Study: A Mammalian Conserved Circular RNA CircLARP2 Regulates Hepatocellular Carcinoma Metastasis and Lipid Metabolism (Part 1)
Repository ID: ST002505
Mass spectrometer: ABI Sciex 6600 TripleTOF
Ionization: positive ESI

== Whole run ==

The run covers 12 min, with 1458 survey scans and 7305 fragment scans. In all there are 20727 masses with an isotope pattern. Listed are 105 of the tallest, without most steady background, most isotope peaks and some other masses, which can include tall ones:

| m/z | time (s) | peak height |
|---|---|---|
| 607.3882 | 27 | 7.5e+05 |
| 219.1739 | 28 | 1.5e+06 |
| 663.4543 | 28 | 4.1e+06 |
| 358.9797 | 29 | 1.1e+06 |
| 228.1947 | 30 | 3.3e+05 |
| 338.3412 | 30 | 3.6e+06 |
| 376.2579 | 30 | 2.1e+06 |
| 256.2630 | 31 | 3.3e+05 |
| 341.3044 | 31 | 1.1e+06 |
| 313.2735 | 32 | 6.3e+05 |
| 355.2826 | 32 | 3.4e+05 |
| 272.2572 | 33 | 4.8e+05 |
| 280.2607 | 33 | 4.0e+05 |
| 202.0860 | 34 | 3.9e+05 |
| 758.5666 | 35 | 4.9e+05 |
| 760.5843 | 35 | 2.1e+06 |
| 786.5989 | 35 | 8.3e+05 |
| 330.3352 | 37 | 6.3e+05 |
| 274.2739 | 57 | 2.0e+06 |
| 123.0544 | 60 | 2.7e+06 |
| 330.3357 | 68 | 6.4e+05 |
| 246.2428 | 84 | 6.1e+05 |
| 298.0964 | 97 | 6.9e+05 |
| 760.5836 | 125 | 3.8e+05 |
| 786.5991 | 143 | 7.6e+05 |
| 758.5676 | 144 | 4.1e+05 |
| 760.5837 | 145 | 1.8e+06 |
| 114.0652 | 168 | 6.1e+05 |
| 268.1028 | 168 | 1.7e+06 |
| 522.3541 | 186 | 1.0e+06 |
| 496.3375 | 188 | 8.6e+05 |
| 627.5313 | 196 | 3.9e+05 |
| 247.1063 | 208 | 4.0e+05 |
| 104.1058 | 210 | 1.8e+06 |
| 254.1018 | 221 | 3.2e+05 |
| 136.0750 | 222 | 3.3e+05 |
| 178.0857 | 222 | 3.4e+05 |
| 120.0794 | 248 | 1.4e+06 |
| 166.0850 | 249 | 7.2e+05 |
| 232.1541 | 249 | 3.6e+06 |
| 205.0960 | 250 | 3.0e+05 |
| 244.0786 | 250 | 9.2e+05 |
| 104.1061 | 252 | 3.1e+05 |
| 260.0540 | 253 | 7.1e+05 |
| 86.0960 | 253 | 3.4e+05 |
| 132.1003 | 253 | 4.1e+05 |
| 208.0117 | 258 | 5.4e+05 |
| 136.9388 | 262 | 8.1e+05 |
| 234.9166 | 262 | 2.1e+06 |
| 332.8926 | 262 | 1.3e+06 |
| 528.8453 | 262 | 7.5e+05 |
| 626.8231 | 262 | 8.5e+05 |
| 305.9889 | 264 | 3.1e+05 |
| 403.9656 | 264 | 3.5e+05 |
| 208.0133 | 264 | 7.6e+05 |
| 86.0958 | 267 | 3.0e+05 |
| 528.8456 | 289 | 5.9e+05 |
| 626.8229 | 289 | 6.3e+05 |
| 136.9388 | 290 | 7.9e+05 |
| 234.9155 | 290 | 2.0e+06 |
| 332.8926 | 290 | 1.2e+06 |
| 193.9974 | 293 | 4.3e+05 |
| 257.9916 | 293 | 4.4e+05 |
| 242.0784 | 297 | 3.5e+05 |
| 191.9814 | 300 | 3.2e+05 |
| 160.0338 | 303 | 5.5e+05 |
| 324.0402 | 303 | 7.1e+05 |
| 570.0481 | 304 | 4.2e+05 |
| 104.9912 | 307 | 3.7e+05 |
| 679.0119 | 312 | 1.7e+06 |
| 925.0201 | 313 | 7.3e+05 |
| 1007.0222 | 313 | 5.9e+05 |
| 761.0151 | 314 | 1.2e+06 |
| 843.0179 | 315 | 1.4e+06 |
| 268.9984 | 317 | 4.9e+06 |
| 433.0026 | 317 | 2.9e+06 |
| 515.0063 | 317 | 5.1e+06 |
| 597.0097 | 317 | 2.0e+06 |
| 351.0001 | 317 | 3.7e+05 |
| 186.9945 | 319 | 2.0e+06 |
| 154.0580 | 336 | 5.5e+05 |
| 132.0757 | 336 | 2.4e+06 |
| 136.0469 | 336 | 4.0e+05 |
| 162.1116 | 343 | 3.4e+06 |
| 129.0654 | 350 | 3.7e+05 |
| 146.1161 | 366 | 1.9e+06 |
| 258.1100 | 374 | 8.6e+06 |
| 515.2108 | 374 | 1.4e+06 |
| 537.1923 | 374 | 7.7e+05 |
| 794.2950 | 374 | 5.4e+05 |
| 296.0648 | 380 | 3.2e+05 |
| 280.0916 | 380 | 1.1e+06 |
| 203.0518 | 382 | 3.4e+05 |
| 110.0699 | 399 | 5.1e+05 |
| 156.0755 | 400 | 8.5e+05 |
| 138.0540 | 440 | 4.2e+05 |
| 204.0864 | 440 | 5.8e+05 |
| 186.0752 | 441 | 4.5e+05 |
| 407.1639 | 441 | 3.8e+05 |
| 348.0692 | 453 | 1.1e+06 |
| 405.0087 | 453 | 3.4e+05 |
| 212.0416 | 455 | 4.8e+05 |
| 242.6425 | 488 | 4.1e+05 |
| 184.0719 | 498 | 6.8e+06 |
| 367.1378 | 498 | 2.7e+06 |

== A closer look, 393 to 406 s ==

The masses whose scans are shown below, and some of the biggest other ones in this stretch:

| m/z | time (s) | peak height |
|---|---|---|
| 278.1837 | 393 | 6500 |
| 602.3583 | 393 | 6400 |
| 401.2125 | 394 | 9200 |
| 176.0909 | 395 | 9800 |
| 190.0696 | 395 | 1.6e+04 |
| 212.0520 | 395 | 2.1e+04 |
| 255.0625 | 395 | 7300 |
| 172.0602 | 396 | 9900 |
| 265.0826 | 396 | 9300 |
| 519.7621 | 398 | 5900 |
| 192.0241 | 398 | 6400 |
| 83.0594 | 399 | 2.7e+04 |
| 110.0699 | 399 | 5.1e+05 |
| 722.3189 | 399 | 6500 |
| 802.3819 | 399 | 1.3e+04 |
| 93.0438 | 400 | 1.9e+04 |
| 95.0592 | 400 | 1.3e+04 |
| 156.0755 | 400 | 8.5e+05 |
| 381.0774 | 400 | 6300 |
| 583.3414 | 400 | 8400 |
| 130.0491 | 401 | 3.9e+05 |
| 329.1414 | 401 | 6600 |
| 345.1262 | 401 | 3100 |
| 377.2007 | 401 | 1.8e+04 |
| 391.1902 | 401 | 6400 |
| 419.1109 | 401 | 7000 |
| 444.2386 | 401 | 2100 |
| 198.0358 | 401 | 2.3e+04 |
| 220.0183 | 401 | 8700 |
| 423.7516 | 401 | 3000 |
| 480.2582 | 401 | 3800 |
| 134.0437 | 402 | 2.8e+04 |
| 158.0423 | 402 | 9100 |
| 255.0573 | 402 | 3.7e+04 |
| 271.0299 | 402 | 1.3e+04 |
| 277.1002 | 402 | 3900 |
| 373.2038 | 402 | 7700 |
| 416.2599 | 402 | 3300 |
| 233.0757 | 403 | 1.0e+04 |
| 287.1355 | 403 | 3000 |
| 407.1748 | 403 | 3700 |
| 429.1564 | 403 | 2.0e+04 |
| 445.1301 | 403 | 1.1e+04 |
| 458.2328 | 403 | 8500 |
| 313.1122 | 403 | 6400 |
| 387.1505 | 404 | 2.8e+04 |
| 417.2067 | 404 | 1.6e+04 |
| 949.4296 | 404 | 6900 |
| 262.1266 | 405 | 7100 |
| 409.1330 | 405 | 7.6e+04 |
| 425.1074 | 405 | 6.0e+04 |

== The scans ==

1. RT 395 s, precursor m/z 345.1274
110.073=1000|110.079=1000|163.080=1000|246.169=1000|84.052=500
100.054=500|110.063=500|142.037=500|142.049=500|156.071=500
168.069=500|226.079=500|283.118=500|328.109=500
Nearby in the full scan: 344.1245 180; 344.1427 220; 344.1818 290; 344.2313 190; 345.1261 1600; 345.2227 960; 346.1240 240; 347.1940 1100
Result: Ion formula C12H22N2NaO8+; adduct and structure open. This ion alone may not settle the call.

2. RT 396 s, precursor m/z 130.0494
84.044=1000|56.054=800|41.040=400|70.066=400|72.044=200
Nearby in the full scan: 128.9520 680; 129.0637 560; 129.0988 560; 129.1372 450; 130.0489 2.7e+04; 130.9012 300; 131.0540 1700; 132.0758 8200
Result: Likely formula C5H7NO3 ([M+H]+, ion C5H8NO3+).
Peaks: 41.040 C3H5+ (C2H3NO3 lost); 72.044 C3H6NO+ (C2H2O2 lost); 84.044 C4H6NO+ (CH2O2 lost)
Ranked candidates: Pyroglutamic acid, O=C1CCC(C(=O)O)N1 as [M+H]+: 27%; glutamic acid, NC(CCC(=O)O)C(=O)O as [M+H-H2O]+: 4%; not listed: 69%

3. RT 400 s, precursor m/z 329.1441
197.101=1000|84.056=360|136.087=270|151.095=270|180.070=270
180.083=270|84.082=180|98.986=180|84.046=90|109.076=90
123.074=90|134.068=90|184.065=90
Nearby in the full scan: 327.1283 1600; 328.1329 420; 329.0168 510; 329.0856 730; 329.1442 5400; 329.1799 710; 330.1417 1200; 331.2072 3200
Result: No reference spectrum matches. No confident formula. Neutral losses: C5H8O4 to 197.101. Small ions: 109.076 C6H9N2+, 84.082 C5H10N+. Often a marker: 84.082 (lysine or pipecolate immonium); isomers are possible.

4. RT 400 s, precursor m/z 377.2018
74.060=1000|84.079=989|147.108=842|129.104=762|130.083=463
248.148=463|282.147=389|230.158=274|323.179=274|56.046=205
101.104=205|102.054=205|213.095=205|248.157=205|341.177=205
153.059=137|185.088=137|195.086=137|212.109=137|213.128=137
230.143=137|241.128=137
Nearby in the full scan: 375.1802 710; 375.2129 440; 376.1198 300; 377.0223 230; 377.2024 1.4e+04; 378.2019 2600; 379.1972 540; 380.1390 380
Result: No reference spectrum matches. No confident formula. Small ions: 102.054 C4H8NO2+, 84.079 C5H10N+, 74.060 C3H8NO+. Often a marker: 84.079 (lysine or pipecolate immonium); isomers are possible.

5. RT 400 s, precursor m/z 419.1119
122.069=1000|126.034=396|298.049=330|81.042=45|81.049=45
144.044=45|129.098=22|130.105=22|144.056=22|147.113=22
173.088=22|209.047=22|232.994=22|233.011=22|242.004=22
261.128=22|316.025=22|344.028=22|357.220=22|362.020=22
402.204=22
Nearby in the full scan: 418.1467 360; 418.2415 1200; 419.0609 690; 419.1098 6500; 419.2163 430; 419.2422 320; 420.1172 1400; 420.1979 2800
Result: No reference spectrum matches. Ranked ion formulas (unconfirmed): C16H23N2O9S+ 0.13.

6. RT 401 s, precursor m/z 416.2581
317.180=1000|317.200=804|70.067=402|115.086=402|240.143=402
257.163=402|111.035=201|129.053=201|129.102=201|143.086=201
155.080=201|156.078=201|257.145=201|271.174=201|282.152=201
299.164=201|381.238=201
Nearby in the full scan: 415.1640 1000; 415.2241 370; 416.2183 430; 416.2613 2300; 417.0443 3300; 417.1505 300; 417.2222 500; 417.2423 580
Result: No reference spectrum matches. No confident formula. Small ions: 143.086 C11H11+, 115.086 C5H11N2O+.

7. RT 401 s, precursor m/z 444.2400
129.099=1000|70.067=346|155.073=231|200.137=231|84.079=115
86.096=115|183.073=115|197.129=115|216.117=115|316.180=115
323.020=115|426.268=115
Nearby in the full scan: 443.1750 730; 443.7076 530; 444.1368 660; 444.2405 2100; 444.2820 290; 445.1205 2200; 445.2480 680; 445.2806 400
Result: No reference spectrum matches. No confident formula. Small ions: 86.096 C5H12N+, 84.079 C5H10N+.

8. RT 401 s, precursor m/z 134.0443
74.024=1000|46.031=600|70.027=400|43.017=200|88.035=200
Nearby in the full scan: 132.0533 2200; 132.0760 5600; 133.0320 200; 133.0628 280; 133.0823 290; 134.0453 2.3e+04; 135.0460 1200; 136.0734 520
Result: Putatively Aspartic acid (C4H7NO4, [M+H]+): NC(CC(=O)O)C(=O)O. Belongs to Carboxylic acids and derivatives.
Peaks: 43.017 C2H3O+ (C2H5NO3 lost); 74.024 C2H4NO2+ (C2H4O2 lost)

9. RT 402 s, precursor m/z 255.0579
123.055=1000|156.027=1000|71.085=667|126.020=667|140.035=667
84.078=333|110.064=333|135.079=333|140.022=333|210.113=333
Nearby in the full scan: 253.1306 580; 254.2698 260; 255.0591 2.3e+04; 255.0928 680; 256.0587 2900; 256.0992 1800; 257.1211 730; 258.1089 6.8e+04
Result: Likely formula C8H12N2O6 ([M+Na]+, ion C8H12N2NaO6+). This ion alone may not settle the call.
Peaks: 71.085 C5H11+; 123.055 C6H7N2O+; 135.079 C7H12NaO+; 140.035 C6H6NO3+; 156.027 C4H7NNaO4+ (C4H5NO2 lost)

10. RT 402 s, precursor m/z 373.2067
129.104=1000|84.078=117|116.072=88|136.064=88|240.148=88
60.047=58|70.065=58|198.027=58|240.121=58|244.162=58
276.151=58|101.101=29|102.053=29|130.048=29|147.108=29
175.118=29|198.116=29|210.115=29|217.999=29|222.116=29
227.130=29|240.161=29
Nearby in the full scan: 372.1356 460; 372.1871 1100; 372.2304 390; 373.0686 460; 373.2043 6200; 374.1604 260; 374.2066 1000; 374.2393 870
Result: Ion formula C16H29N4O6+; adduct and structure open. A better scan would help confirm this. Some main peaks are unassigned, so the spectrum may be mixed.

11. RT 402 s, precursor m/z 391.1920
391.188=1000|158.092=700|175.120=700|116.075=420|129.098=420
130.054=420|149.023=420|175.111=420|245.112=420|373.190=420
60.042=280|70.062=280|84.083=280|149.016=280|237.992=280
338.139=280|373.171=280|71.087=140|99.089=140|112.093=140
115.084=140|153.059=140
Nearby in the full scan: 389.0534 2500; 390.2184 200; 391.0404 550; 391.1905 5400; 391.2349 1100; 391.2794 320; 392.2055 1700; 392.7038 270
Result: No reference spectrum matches. No confident formula.

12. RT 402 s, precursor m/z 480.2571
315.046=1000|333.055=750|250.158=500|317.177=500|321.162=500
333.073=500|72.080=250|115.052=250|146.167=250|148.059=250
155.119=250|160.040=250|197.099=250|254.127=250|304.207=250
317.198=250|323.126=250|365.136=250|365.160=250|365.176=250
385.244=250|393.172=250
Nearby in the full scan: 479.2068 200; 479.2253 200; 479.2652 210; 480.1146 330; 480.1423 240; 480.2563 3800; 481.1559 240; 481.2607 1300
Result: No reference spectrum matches. No confident formula. Small ions: 155.119 C8H15N2O+, 72.080 C4H10N+.

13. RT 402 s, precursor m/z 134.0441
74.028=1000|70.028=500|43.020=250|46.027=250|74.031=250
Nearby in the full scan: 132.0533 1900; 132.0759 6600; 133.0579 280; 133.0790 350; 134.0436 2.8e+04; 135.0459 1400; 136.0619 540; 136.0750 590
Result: Ion formula C4H8NO4+; adduct and structure open. A better scan would help confirm this. Some main peaks are unassigned, so the spectrum may be mixed.

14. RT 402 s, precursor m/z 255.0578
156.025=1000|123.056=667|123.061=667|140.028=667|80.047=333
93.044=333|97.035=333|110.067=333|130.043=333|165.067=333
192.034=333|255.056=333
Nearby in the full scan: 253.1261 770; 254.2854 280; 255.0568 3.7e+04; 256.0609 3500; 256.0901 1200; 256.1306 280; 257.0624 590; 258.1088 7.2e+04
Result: Ion formula probably C8H12N2NaO6+. This ion alone may not settle the call.

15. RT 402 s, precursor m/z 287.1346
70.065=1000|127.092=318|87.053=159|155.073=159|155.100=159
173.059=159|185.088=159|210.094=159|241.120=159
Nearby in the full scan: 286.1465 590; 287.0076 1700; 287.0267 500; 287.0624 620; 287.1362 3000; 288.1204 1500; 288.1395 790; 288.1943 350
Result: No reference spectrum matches. Ranked ion formulas (unconfirmed): C14H18F3N2O+ 0.09. Small ions: 70.065 C4H8N+. Often a marker: 70.065 (proline immonium); isomers are possible. The spectrum may be mixed.

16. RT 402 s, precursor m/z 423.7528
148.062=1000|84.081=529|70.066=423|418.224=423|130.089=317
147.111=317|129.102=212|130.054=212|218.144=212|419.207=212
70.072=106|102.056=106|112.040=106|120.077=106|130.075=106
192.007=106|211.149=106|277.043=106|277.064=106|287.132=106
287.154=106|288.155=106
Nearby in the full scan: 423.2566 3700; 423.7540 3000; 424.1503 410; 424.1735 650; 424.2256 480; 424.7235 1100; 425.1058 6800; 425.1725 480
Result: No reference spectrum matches. No confident formula. Small ions: 147.111 C6H15N2O2+, 112.040 C5H6NO2+, 102.056 C4H8NO2+, 84.081 C5H10N+, 70.066 C4H8N+. Often a marker: 84.081 (lysine or pipecolate immonium), 70.066 (proline immonium); isomers are possible. The spectrum may be mixed.

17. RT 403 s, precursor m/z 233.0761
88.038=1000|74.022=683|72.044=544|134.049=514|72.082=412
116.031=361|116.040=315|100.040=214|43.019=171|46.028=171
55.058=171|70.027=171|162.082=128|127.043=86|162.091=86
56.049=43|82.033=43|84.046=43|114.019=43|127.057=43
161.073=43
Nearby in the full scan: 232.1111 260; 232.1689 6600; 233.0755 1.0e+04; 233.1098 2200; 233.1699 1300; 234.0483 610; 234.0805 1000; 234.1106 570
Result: Comes out with scan 9, and together they fit one molecule, C8H12N2O6, as [M+Na]+ there and [M+H]+ here. The ion is then C8H13N2O6+.

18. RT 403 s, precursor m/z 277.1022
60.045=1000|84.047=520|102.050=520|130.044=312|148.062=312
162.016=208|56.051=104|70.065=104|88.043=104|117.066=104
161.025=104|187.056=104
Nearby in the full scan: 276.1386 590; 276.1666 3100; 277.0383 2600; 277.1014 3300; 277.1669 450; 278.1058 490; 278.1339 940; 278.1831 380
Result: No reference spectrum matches. No confident formula. Small ions: 70.065 C4H8N+, 60.045 C2H6NO+.

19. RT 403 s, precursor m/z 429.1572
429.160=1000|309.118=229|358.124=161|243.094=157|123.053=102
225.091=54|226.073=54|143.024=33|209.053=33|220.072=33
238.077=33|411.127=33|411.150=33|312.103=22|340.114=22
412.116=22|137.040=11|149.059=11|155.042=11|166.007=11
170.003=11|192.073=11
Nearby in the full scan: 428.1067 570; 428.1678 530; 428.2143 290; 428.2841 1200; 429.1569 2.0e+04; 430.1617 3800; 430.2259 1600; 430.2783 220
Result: Ion formula probably C15H26N4NaO9+. This ion alone may not settle the call.
Peaks: 123.053 C4H8N2NaO+; 149.059 C9H9O2+; 192.073 C7H11N3NaO2+; 411.150 C15H24N4NaO8+ (H2O lost); 429.160 precursor

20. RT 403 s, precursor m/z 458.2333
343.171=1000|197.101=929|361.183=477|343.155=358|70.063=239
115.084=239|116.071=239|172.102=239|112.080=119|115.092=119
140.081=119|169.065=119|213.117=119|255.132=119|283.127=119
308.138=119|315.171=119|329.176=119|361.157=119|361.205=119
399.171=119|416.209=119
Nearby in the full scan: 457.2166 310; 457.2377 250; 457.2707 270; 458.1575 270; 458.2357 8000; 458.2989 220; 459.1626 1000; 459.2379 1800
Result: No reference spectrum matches. No confident formula. Small ions: 116.071 C5H10NO2+.

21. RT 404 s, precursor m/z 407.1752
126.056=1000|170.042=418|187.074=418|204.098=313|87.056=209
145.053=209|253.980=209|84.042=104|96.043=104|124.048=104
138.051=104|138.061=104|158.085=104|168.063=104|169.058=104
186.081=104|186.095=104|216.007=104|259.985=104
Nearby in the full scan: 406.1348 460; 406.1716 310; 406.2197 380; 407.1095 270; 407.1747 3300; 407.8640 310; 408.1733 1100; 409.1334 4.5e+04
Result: Appears at about the same time as scan 19, and together they fit one molecule, C15H26N4O9, as [M+Na]+ there and [M+H]+ here. That would make the ion C15H27N4O9+.
Peaks: 87.056 C3H7N2O+; 204.098 C7H14N3O4+
Ranked candidates for C15H26N4O9 [M+H]+: CC(=O)NC1C(NC(=O)CC(N)C(=O)NC(C)C(=O)O)OC(CO)C(O)C1O (in silico): 8%; CC(=O)NC1C(NC(=O)CC(NC(=O)C(C)N)C(=O)O)OC(CO)C(O)C1O (in silico): 6%; CC(=O)NC1C(NC(=O)CC(NCN)C(=O)CC(=O)O)OC(CO)C(O)C1O: 5%; not listed: 81%

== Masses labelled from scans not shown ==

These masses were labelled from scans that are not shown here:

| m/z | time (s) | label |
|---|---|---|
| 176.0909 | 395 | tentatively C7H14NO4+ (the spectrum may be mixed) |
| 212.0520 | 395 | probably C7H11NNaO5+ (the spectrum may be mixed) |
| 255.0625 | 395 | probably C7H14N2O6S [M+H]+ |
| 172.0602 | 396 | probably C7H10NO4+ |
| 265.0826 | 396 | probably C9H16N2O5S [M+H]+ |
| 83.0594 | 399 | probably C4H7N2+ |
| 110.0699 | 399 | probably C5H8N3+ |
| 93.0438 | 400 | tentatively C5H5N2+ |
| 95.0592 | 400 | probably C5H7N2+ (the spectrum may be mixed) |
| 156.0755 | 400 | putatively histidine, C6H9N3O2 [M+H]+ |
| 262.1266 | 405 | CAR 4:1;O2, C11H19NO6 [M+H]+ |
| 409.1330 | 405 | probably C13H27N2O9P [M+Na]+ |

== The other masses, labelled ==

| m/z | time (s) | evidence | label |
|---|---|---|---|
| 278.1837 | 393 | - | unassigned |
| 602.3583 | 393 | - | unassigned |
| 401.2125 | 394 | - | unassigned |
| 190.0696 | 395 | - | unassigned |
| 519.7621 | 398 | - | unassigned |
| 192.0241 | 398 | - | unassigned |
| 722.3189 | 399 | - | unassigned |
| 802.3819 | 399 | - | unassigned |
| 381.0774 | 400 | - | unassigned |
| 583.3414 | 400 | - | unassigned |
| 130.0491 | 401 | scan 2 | probably C5H7NO3 [M+H]+ |
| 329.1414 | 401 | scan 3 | unassigned |
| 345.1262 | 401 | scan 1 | probably C12H22N2NaO8+ |
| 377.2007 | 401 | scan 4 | unassigned |
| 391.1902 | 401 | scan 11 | unassigned |
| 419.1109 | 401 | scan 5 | unassigned |
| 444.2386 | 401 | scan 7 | unassigned |
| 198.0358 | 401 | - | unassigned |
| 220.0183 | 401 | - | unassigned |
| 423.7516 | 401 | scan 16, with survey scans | probably an isotope peak of 423.2528 |
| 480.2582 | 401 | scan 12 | unassigned |
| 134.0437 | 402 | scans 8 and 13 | putatively Aspartic acid, C4H7NO4 [M+H]+ |
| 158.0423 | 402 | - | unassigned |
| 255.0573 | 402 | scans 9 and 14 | probably C8H12N2O6 [M+Na]+ |
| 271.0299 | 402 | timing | probably [M+K]+ of the molecule that gives 255.0573 (C8H12N2O6) |
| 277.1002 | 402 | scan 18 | unassigned |
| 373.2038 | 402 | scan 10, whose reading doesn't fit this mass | unassigned |
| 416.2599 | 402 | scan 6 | unassigned |
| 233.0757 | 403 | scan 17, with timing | probably [M+H]+ of the molecule that gives 255.0573 (C8H12N2O6) |
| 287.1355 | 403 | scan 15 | unassigned |
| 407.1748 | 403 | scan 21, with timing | probably [M+H]+ of the molecule that gives 429.1564 (tentatively C15H26N4O9) |
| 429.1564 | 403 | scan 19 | tentatively C15H26N4NaO9+, which with 407.1748 and 445.1301 fits [M+Na]+ of C15H26N4O9 |
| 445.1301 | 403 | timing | probably [M+K]+ of the molecule that gives 429.1564 (tentatively C15H26N4O9) |
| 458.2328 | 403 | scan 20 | unassigned |
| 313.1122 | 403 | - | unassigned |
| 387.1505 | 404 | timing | probably [M+H]+ of the molecule that gives 409.1330 (C13H27N2O9P) |
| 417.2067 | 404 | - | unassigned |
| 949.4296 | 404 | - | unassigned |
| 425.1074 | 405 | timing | probably [M+K]+ of the molecule that gives 409.1330 (C13H27N2O9P) |

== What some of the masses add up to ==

- At 402 s, 3 masses probably come from one molecule, C8H12N2O6: 255.0573 [M+Na]+, 233.0757 [M+H]+ and 271.0299 [M+K]+.
- At 403 s, 3 masses probably come from one molecule, C15H26N4O9: 429.1564 [M+Na]+, 407.1748 [M+H]+ and 445.1301 [M+K]+.
- At 405 s, 3 masses probably come from one molecule, C13H27N2O9P: 409.1330 [M+Na]+, 387.1505 [M+H]+ and 425.1074 [M+K]+.